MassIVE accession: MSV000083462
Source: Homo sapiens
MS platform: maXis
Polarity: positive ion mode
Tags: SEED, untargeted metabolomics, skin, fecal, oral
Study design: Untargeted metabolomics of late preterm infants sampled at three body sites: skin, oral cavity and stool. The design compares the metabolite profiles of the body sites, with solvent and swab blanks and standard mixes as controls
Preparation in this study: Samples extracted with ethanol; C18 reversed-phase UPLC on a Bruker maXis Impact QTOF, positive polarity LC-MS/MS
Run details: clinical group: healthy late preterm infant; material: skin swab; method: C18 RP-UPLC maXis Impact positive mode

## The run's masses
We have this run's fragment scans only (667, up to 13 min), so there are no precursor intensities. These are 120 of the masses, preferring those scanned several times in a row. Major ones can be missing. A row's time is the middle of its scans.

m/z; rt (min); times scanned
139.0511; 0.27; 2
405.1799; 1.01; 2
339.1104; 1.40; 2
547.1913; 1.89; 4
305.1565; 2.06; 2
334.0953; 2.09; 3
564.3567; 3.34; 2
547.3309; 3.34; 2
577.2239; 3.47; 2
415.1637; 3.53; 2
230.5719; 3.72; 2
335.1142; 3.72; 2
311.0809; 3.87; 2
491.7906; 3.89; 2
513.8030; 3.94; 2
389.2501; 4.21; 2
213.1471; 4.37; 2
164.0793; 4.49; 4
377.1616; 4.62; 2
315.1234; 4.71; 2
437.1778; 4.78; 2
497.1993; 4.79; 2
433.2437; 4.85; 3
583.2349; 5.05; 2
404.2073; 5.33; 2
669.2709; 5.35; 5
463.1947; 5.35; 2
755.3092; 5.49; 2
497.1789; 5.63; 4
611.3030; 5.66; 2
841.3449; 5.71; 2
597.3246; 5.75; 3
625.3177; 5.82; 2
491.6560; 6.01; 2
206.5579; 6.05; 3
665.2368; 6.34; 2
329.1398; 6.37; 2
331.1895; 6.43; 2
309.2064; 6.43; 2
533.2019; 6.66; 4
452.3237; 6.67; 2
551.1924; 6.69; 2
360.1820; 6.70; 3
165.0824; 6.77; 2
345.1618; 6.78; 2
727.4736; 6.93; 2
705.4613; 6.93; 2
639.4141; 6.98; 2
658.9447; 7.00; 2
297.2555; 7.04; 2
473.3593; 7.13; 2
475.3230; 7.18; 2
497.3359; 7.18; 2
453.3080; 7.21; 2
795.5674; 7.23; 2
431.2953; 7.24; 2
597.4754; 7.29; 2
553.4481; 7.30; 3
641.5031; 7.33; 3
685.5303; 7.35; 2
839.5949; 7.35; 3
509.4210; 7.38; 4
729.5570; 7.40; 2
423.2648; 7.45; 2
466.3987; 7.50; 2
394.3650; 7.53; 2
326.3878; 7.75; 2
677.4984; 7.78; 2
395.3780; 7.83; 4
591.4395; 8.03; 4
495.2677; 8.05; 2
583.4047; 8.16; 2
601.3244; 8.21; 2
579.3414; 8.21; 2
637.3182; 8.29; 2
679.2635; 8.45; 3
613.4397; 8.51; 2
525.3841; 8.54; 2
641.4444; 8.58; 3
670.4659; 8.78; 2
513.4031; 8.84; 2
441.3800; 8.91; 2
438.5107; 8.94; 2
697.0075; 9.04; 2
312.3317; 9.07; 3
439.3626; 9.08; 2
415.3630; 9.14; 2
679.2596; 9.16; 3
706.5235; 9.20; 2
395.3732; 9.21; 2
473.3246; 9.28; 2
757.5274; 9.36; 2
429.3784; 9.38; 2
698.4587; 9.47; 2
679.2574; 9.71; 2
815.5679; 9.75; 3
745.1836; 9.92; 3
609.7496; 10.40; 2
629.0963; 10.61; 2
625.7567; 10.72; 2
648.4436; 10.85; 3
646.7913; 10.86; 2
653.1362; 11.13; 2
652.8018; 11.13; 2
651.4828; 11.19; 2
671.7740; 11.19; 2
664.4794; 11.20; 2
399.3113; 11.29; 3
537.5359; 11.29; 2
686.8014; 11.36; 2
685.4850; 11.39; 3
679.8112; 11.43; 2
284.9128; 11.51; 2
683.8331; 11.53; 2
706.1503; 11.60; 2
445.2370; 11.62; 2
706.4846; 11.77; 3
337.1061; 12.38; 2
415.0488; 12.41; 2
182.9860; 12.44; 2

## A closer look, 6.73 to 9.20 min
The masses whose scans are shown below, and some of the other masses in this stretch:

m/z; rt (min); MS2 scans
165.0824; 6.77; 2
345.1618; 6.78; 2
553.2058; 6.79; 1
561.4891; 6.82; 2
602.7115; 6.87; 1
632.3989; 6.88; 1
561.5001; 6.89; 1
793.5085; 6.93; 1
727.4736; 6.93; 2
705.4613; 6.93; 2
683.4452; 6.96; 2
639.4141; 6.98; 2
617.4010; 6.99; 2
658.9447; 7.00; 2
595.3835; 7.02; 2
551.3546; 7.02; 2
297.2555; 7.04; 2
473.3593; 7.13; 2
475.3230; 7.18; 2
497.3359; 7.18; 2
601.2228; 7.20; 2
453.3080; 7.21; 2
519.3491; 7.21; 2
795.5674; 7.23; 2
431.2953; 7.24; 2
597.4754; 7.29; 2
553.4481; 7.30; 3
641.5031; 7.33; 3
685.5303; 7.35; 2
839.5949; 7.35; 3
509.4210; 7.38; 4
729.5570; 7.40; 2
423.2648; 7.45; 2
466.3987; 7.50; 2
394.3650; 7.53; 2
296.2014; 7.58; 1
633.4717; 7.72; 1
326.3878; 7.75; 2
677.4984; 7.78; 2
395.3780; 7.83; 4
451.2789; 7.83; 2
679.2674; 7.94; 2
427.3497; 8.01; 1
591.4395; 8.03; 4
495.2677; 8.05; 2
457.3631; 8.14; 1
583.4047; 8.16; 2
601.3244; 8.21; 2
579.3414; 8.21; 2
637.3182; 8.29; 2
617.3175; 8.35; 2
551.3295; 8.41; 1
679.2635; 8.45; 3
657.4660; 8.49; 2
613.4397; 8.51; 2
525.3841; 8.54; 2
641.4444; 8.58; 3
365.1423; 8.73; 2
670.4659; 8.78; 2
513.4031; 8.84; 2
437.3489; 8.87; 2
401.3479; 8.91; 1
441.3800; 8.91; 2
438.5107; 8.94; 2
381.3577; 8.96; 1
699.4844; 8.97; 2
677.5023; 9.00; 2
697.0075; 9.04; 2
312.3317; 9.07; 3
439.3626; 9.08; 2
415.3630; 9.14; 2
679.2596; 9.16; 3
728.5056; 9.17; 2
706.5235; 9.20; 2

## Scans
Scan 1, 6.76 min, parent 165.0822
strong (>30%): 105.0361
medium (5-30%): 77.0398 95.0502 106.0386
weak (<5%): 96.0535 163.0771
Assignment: Best ion formula, uncertain: C10H11O2+. What was isolated is the M+2 isotope of that ion.

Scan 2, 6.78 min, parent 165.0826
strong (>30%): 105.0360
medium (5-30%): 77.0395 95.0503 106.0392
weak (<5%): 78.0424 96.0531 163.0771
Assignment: Best ion formula, uncertain: C10H11O2+. What was isolated is the M+2 isotope of that ion.

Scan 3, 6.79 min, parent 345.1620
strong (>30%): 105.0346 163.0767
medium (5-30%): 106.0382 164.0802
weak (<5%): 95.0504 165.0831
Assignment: Best ion formula, uncertain: C20H23O5+. What was isolated is the M+2 isotope of that ion. (p = 0.53)

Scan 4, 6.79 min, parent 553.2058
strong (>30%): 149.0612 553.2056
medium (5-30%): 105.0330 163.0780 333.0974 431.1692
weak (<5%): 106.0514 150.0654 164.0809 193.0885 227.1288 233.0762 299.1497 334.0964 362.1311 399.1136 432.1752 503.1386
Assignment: C28H34NaO10+; most likely C28H34O10 as [M+Na]+. No structure assigned. (p = 0.74).
Ranked candidates for C28H34O10 [M+Na]+:
bis[2-(2-benzoyloxyethoxy)ethyl] hexanedioate, O=C(CCCCC(=O)OCCOCCOC(=O)c1ccccc1)OCCOCCOC(=O)c1ccccc1: 0.07
O=C(CCC(=O)OCCOCCOC(=O)c1ccccc1)OCCCOCCCOC(=O)c1ccccc1 (in silico): 0.04
none of these: 0.89
Assigned peaks:
149.0612 = C9H9O2+
193.0885 = C11H13O3+
553.2056 = C28H34NaO10+ precursor

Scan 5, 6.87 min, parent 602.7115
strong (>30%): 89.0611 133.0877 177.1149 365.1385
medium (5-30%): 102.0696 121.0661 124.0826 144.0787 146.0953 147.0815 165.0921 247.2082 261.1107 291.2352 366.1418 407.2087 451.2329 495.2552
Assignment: Fragments with one fitting formula: 89.0611 C4H9O2+. Possible markers: 89.0611 (polyethylene glycol unit).

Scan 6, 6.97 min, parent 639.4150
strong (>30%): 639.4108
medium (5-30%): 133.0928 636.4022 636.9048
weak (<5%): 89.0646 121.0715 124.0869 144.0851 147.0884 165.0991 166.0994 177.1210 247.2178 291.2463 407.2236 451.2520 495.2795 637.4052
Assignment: Best ion formula, uncertain: C33H60NaO10+. A better scan would help confirm this.

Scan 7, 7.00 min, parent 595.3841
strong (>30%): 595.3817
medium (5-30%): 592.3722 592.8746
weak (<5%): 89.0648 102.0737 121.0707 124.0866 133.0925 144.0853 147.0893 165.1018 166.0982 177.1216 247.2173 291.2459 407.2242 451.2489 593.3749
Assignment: Best ion formula, uncertain: C31H56NaO9+. A better scan would help confirm this.

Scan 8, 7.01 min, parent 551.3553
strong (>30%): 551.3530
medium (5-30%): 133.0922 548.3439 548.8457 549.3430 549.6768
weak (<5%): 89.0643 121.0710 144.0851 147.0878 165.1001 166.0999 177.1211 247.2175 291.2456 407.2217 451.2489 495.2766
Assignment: Best ion formula, uncertain: C29H52NaO8+. This ion alone may not settle the call.

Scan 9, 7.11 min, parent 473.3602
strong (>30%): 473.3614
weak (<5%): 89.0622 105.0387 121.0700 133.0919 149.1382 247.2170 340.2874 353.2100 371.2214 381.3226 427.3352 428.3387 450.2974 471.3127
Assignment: Best ion formula, uncertain: C30H49O4+. A better scan would help confirm this.

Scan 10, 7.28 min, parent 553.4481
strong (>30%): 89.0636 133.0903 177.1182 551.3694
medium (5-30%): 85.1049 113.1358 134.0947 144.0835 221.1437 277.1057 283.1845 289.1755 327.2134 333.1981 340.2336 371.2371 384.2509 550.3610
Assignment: Best ion formula, uncertain: C28H61N2O8+. This ion alone may not settle the call. Some main peaks are unassigned, so the spectrum may be mixed.

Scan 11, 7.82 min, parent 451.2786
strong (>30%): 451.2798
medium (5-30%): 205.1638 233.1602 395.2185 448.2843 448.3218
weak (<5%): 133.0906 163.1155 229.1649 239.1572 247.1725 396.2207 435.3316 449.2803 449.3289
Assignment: Best ion formula, uncertain: C27H40NaO4+. This ion alone may not settle the call.

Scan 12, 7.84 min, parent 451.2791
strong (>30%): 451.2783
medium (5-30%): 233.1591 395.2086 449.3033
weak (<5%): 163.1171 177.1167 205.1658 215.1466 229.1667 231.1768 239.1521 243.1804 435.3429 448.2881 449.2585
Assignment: Best ion formula, uncertain: C27H40NaO4+. This ion alone may not settle the call.

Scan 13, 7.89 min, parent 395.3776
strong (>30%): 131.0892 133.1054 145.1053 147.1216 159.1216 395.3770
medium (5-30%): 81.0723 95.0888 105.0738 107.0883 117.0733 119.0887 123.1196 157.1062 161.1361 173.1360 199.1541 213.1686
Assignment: No annotation.

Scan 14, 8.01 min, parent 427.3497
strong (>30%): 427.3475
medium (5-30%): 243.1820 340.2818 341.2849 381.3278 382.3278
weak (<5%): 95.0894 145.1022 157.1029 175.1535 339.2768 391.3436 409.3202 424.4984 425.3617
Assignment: Precursor loses CH3NO to 382.3278. Candidate ion formulas, none certain: C24H47N2O4+, score 0.14.

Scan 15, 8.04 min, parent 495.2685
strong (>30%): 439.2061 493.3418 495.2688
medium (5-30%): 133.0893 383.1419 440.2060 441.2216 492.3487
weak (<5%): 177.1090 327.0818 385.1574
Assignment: Best ion formula, uncertain: C30H40O4P+. A better scan would help confirm this.

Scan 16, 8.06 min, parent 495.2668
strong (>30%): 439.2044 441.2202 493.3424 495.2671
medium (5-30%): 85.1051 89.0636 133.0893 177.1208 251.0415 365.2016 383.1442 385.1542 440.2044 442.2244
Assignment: The ion is C30H40O4P+. A better scan would help confirm this.

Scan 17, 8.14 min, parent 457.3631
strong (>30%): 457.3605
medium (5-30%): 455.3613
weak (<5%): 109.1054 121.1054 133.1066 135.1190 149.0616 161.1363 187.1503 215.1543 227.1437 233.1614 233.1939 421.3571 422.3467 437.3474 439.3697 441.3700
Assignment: Best ion formula, uncertain: C30H47O3+. What was isolated is the M+2 isotope of that ion.

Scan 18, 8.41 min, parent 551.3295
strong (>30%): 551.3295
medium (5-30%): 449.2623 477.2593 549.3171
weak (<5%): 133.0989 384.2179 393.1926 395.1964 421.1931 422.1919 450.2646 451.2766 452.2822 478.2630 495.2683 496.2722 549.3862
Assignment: Best ion formula, uncertain: C33H44FN2O4+. A better scan would help confirm this. (p = 0.73).
Ranked candidates for C33H43FN2O4 [M+H]+:
Cc1nc2c(cc(C3CCC(C)(C)CC3)n2C)c(-c2cc(F)c3c(c2C)CCCO3)c1C(OC(C)(C)C)C(=O)O: 0.27
none of these: 0.73
Assigned peaks:
133.0989 = C5H13N2O2+
384.2179 = C23H30NO4+
395.1964 = C23H27N2O4+
421.1931 = C25H26FN2O3+
452.2822 = C28H38NO4+ loss of C5H6FN
477.2593 = C29H34FN2O3+ loss of C4H10O
495.2683 = C29H36FN2O4+ loss of C4H8
551.3295 = C33H44FN2O4+ precursor

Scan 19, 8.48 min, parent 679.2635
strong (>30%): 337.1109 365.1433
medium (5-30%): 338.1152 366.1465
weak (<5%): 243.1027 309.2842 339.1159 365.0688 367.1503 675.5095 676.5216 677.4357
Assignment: Candidate ion formulas, none certain: C33H43O15+, score 0.27.

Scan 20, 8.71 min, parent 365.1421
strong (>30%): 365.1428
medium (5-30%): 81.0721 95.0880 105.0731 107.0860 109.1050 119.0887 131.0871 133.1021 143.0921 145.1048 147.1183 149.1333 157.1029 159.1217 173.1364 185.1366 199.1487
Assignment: Fragments with one fitting formula: 149.1333 C11H17+. Candidate ion formulas, none certain: C19H25O5S+, score 0.11.

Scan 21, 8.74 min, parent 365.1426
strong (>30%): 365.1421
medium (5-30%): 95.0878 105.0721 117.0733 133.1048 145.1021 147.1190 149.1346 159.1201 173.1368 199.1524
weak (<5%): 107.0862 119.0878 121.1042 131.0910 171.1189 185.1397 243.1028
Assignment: Fragments with one fitting formula: 149.1346 C11H17+. Candidate ion formulas, none certain: C20H21N4OS+, score 0.18.

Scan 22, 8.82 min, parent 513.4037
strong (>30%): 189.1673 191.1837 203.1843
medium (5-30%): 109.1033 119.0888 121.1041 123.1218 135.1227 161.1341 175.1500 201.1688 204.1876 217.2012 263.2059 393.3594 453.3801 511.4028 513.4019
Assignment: Precursor loses C2H4O2 to 453.3801.

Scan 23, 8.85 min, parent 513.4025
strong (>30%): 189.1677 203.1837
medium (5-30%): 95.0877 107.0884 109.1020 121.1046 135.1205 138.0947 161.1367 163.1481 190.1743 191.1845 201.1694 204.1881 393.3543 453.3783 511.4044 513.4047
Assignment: Precursor loses C2H4O2 to 453.3783. Fragments with one fitting formula: 109.1020 C8H13+.

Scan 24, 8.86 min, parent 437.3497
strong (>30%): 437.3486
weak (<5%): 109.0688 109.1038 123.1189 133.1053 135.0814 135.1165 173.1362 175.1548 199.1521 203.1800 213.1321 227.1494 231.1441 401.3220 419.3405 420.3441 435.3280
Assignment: Precursor loses H2O to 419.3405. Fragments with one fitting formula: 123.1189 C9H15+.

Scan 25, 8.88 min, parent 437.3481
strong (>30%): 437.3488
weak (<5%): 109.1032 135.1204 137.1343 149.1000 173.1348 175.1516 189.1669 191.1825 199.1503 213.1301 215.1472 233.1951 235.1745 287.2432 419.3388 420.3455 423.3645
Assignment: Precursor loses H2O to 419.3388. Fragments with one fitting formula: 137.1343 C10H17+, 109.1032 C8H13+.

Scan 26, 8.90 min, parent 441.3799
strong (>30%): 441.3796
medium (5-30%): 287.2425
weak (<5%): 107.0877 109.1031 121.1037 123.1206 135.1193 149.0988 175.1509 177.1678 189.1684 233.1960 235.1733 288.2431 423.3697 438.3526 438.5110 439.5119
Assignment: Precursor loses H2O to 423.3697. Fragments with one fitting formula: 109.1031 C8H13+.

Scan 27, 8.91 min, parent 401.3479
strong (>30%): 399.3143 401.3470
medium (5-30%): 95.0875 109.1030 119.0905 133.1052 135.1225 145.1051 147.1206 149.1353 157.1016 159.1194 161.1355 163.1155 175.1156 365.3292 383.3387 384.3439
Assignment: Precursor loses H2O to 383.3387, 2 H2O to 365.3292. Fragments with one fitting formula: 109.1030 C8H13+, 95.0875 C7H11+.

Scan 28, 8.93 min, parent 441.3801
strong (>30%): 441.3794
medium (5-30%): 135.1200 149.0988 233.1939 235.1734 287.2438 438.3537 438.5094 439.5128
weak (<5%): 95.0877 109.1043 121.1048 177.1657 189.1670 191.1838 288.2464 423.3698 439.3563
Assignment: Precursor loses H2O to 423.3698.

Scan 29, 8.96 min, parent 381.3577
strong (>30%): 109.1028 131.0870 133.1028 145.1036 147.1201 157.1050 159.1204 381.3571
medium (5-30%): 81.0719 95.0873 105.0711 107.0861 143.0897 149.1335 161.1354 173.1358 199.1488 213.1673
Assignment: Fragments with one fitting formula: 149.1335 C11H17+, 109.1028 C8H13+, 95.0873 C7H11+, 81.0719 C6H9+.

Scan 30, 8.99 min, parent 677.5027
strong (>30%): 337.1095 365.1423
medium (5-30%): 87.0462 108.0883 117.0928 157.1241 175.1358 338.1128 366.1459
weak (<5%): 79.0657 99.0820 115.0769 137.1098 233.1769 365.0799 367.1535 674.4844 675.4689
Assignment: Best ion formula, uncertain: C37H70N2NaO7+. A better scan would help confirm this.

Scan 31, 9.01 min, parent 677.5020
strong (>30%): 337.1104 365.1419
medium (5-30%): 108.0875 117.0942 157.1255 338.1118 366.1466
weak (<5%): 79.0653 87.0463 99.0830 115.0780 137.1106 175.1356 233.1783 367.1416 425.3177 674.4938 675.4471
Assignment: Best ion formula, uncertain: C37H70N2NaO7+. A better scan would help confirm this.

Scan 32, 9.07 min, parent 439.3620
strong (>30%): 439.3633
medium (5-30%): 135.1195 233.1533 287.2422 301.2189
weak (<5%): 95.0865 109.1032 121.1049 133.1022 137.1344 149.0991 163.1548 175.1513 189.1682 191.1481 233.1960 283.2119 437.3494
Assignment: The ion is C30H47O2+. A better scan would help confirm this.

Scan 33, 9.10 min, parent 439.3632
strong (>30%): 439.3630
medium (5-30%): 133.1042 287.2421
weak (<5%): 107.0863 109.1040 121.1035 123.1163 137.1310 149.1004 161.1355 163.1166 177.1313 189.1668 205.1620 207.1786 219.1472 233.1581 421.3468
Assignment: The ion is C30H47O2+. A better scan would help confirm this.

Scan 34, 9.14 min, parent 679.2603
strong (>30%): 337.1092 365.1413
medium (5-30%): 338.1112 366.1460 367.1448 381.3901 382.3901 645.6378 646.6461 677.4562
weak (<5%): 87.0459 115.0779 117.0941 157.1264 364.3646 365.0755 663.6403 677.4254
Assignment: Candidate ion formulas, none certain: C33H43O15+, score 0.33.

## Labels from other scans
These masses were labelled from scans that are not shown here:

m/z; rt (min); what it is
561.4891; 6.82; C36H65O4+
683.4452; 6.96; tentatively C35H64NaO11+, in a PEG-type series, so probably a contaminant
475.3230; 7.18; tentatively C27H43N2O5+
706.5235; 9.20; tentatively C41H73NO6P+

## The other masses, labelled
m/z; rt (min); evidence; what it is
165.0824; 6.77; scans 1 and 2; perhaps an isotope peak of C10H11O2+
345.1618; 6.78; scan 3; perhaps an isotope peak of C20H23O5+
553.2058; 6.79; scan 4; probably C28H34O10 [M+Na]+
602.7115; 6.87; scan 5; unassigned
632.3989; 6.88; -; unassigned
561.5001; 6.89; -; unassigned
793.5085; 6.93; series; probably an ethoxylated polymer, one of a series 44.026 Da apart in neutral mass
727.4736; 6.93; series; probably an ethoxylated polymer, one of a series 44.026 Da apart in neutral mass
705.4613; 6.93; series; probably an ethoxylated polymer, one of a series 44.026 Da apart in neutral mass
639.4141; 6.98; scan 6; tentatively C33H60NaO10+, in a PEG-type series, so probably a contaminant
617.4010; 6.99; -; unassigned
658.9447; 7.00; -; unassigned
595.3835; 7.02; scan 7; tentatively C31H56NaO9+, in a PEG-type series, so probably a contaminant
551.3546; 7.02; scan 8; tentatively C29H52NaO8+, in a PEG-type series, so probably a contaminant
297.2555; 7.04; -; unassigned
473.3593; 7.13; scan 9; tentatively C30H49O4+
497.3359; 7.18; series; probably an ethoxylated polymer, one of a series 44.026 Da apart in neutral mass
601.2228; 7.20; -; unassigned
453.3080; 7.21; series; probably an ethoxylated polymer, one of a series 44.026 Da apart in neutral mass
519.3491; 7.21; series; probably an ethoxylated polymer, one of a series 44.026 Da apart in neutral mass
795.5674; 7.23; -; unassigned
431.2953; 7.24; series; probably an ethoxylated polymer, one of a series 44.026 Da apart in neutral mass
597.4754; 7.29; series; probably an ethoxylated polymer, one of a series 44.026 Da apart in neutral mass
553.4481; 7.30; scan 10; tentatively C28H61N2O8+ (the spectrum may be mixed)
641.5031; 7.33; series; probably an ethoxylated polymer, one of a series 44.026 Da apart in neutral mass
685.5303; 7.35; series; probably an ethoxylated polymer, one of a series 44.026 Da apart in neutral mass
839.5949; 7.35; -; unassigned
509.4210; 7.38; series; probably an ethoxylated polymer, one of a series 44.026 Da apart in neutral mass
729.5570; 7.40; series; probably an ethoxylated polymer, one of a series 44.026 Da apart in neutral mass
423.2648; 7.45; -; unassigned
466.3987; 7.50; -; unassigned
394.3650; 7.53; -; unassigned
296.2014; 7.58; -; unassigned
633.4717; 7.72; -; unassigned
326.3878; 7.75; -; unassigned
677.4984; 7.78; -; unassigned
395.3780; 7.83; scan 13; unassigned
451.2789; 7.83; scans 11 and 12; tentatively C27H40NaO4+
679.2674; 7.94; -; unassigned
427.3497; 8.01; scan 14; unassigned
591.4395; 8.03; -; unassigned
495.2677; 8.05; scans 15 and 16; tentatively C30H40O4P+
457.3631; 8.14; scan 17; perhaps an isotope peak of C30H47O3+
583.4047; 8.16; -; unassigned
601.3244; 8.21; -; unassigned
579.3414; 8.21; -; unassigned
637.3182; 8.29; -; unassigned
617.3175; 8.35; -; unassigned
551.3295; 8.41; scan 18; tentatively C33H44FN2O4+
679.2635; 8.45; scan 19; unassigned
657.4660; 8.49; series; probably an ethoxylated polymer, one of a series 44.026 Da apart in neutral mass
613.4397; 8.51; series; probably an ethoxylated polymer, one of a series 44.026 Da apart in neutral mass
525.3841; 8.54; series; probably an ethoxylated polymer, one of a series 44.026 Da apart in neutral mass
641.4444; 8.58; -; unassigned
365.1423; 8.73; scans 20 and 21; unassigned
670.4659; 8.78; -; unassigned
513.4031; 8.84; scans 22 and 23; unassigned
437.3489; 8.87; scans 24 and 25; unassigned
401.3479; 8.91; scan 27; unassigned
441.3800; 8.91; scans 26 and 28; unassigned
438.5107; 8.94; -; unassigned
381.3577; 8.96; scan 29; unassigned
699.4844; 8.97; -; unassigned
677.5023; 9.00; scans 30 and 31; tentatively C37H70N2NaO7+
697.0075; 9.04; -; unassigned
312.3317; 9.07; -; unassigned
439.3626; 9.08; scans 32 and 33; probably C30H47O2+
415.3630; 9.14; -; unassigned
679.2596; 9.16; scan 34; unassigned
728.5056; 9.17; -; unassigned